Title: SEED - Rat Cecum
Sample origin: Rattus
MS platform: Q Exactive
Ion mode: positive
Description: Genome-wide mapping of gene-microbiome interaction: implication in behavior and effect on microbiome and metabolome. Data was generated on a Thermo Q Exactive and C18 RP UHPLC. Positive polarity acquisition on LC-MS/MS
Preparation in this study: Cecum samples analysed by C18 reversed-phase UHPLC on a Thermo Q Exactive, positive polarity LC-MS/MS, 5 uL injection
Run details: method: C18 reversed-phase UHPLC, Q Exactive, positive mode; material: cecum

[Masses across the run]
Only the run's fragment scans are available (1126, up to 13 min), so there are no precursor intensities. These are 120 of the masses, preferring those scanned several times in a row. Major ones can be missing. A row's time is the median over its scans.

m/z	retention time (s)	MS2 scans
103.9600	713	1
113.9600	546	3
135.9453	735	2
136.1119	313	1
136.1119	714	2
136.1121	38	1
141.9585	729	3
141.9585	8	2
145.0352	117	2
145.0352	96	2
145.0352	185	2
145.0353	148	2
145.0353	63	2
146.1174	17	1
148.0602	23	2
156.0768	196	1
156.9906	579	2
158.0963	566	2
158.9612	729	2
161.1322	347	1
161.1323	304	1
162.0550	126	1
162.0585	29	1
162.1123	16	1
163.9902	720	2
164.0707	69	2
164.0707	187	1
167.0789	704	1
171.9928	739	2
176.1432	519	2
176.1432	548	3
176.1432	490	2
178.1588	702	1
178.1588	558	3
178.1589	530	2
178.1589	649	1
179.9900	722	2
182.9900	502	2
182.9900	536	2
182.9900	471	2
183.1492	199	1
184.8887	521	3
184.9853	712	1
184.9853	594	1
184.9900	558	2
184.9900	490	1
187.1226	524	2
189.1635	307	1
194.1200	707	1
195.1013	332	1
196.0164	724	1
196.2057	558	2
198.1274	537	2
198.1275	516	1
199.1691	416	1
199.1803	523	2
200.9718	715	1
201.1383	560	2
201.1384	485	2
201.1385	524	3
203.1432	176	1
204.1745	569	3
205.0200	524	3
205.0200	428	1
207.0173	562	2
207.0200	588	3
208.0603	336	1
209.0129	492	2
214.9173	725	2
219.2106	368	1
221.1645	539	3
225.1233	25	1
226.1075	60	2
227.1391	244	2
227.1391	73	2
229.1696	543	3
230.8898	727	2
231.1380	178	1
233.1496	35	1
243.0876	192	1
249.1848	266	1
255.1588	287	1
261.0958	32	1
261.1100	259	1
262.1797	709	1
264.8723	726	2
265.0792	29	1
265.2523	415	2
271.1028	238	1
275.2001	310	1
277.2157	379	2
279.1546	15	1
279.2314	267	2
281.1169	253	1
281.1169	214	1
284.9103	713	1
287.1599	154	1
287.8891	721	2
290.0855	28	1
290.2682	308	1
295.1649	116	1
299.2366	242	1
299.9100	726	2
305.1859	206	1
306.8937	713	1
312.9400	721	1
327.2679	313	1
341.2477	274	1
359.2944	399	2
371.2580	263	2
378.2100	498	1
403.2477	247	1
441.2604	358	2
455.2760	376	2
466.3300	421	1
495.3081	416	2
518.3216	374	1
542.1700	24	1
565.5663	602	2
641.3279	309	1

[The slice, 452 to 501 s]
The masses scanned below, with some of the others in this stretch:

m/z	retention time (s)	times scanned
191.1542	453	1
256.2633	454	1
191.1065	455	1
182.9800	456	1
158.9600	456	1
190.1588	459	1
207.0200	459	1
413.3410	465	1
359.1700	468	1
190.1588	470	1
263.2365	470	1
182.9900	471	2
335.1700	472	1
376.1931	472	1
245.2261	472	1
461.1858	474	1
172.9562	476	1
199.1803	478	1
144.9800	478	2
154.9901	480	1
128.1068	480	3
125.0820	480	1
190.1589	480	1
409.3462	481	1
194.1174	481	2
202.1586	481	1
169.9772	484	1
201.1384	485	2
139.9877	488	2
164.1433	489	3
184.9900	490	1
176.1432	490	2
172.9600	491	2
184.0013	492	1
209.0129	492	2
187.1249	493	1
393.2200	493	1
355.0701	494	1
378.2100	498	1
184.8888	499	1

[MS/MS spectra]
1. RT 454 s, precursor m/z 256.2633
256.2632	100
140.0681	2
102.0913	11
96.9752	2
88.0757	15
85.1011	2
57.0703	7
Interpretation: [M+H]+ of C16H33NO: Palmitamide, CCCCCCCCCCCCCCCC(N)=O, or an isomer much like it. (p = 0.91). Class: Fatty Acyls.
Peaks: 57.0703 C4H9+; 85.1011 C6H13+; 88.0757 C4H10NO+; 102.0913 C5H12NO+; 256.2632 C16H34NO+ precursor

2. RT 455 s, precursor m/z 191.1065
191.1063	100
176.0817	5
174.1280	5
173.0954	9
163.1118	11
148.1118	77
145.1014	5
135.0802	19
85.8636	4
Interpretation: Likely formula C12H14O2 ([M+H]+, ion C12H15O2+).

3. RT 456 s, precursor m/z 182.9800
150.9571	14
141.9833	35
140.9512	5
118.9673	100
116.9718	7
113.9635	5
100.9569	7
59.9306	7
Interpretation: Likely inorganic or metal-containing ion. (p = 0.80)

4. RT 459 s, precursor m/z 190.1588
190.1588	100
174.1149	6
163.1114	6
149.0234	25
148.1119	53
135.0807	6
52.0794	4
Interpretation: Tentative composition C13H20N+. (p = 0.58).
Peaks: 148.1119 C10H14N+ (loss of C3H6); 190.1588 C13H20N+ precursor

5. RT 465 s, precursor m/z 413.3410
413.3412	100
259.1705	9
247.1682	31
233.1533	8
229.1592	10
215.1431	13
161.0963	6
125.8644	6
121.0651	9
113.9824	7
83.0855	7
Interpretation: Composition C28H45O2+; not identified further. (p = 0.97).
Peaks: 83.0855 C6H11+; 121.0651 C8H9O+; 161.0963 C11H13O+; 215.1431 C15H19O+; 229.1592 C16H21O+; 233.1533 C15H21O2+; 247.1682 C16H23O2+; 413.3412 C28H45O2+ precursor

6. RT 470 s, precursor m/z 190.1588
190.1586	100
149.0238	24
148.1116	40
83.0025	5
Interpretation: Likely formula C13H19N ([M+H]+, ion C13H20N+). (p = 0.89).
Peaks: 148.1116 C10H14N+ (loss of C3H6); 190.1586 C13H20N+ precursor

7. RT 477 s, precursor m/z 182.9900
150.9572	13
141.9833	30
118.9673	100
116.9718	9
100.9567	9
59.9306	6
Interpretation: Likely inorganic or metal-containing ion. (p = 0.80)

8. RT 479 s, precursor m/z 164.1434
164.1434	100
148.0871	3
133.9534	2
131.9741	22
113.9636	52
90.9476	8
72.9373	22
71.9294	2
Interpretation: Likely inorganic or metal-containing ion. (p = 0.80)

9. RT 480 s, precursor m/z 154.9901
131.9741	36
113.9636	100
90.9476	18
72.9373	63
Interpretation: Likely inorganic or metal-containing ion. (p = 0.80)

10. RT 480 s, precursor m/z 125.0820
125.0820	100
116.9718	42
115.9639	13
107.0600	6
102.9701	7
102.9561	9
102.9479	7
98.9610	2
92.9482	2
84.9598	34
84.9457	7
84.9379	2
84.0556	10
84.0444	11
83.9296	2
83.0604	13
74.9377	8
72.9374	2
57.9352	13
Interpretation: By mass alone: 84.0556 C3H6N3+, 84.0444 C4H6NO+, 83.0604 C4H7N2+. Often a marker: 84.0444 (glutamate or glutamine fragment); isomers are possible.

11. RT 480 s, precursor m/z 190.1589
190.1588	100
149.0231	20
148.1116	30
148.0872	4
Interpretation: Composition C13H20N+; not identified further. (p = 1.00).
Peaks: 148.1116 C10H14N+ (loss of C3H6); 190.1588 C13H20N+ precursor
Possible structures for C13H19N [M+H]+ (probability): 3,3-dimethyl-6-propan-2-yl-1,2-dihydroindole, CC(C)c1ccc2c(c1)NCC2(C)C 0.04; 2-methyl-8-propan-2-yl-1,2,3,4-tetrahydroquinoline, CC1CCc2cccc(C(C)C)c2N1 0.04; 3,3-dimethyl-7-propan-2-yl-1,2-dihydroindole, CC(C)c1cccc2c1NCC2(C)C 0.04; none of these 0.88

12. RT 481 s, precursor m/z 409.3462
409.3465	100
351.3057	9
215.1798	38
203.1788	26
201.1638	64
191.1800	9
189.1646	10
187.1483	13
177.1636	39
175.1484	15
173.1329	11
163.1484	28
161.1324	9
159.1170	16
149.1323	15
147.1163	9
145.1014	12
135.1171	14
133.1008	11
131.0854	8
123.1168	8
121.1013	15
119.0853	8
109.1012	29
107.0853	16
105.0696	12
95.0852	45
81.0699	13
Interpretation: Composition C29H45O+; not identified further. (p = 1.00).
Peaks: 81.0699 C6H9+; 95.0852 C7H11+; 105.0696 C8H9+; 107.0853 C8H11+; 109.1012 C8H13+; 119.0853 C9H11+; 121.1013 C9H13+; 123.1168 C9H15+; 131.0854 C10H11+; 133.1008 C10H13+; 135.1171 C10H15+; 145.1014 C11H13+; 147.1163 C11H15+; 149.1323 C11H17+; 159.1170 C12H15+; 161.1324 C12H17+; 163.1484 C12H19+; 173.1329 C13H17+; 175.1484 C13H19+; 177.1636 C13H21+; 187.1483 C14H19+; 189.1646 C14H21+; 191.1800 C14H23+; 201.1638 C15H21+; 203.1788 C15H23+; 215.1798 C16H23+; 351.3057 C26H39+ (loss of C3H6O); 409.3465 C29H45O+ precursor

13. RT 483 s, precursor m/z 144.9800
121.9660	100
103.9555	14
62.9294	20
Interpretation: Likely inorganic or metal-containing ion. A better scan would help confirm this. (p = 0.78)

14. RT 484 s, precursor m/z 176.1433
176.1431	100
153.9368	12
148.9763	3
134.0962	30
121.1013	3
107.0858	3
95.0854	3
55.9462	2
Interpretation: Composition C12H18N+; not identified further. (p = 0.99).
Peaks: 95.0854 C7H11+ (loss of C5H7N); 107.0858 C8H11+ (loss of C4H7N); 121.1013 C9H13+ (loss of C3H5N); 134.0962 C9H12N+ (loss of C3H6); 176.1431 C12H18N+ precursor

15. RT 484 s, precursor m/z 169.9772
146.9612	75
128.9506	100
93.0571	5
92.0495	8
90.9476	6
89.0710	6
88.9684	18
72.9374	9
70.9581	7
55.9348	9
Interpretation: Likely inorganic or metal-containing ion. (p = 0.80)

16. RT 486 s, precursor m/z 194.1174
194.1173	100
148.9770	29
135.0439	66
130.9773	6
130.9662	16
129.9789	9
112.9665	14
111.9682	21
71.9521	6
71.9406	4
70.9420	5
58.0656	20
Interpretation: Likely formula C11H16NO2 ([M]+, ion C11H16NO2+).

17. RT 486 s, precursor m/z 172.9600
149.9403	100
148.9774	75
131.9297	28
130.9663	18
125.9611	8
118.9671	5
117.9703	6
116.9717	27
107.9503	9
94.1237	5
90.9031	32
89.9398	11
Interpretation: Likely inorganic or metal-containing ion. (p = 0.80)

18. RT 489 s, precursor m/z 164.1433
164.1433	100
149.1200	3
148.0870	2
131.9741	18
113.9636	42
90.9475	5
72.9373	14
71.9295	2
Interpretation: Likely inorganic or metal-containing ion. (p = 0.80)

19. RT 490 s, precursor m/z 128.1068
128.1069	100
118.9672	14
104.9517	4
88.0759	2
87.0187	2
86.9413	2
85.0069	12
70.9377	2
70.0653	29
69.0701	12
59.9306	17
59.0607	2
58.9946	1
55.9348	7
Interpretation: Composition C7H14NO+; not identified further.

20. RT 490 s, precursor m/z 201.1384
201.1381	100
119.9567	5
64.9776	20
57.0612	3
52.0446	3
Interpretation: Composition C13H17N2+; not identified further. A better scan would help confirm this.

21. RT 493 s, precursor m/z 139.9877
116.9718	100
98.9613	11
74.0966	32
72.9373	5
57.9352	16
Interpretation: Likely inorganic or metal-containing ion. (p = 0.80)

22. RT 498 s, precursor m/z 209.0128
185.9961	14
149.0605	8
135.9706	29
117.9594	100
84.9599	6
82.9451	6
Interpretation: Likely inorganic or metal-containing ion. (p = 0.80)

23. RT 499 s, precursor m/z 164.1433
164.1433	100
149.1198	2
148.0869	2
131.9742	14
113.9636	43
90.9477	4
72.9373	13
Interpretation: Likely inorganic or metal-containing ion. (p = 0.80)

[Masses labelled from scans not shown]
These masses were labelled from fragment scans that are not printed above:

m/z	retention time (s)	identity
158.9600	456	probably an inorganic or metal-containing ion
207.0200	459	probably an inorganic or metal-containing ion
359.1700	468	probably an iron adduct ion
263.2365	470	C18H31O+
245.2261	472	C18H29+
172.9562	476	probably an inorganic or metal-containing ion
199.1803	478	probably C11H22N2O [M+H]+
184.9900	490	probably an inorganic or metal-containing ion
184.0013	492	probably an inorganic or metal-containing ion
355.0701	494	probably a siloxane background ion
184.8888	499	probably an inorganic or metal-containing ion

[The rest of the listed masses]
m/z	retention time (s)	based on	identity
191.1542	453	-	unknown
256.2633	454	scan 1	Palmitamide or an isomer, C16H33NO [M+H]+, usually a lab contaminant
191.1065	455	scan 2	probably C12H14O2 [M+H]+
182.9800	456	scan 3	probably an inorganic or metal-containing ion
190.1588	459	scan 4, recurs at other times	tentatively C13H20N+ (perhaps background, or a peak's tail)
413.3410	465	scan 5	C28H45O2+
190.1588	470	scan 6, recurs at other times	probably C13H19N [M+H]+ (perhaps background, or a peak's tail)
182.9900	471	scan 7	probably an inorganic or metal-containing ion
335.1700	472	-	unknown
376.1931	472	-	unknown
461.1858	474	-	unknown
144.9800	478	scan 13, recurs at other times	probably an inorganic or metal-containing ion (perhaps background, or a peak's tail)
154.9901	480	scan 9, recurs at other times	probably an inorganic or metal-containing ion (perhaps background, or a peak's tail)
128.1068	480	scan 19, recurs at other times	probably C7H14NO+ (perhaps background, or a peak's tail)
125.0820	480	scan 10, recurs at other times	unknown (perhaps background, or a peak's tail)
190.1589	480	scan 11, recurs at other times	C13H20N+ (perhaps background, or a peak's tail)
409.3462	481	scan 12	C29H45O+
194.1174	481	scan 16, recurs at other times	probably C11H16NO2 [M]+ (perhaps background, or a peak's tail)
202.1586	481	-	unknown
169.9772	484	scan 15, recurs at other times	probably an inorganic or metal-containing ion (perhaps background, or a peak's tail)
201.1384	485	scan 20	probably C13H17N2+
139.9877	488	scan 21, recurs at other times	probably an inorganic or metal-containing ion (perhaps background, or a peak's tail)
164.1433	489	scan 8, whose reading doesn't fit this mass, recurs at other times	unknown (perhaps background, or a peak's tail)
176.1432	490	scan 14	C12H18N+
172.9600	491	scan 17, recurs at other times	probably an inorganic or metal-containing ion (perhaps background, or a peak's tail)
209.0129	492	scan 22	probably an inorganic or metal-containing ion
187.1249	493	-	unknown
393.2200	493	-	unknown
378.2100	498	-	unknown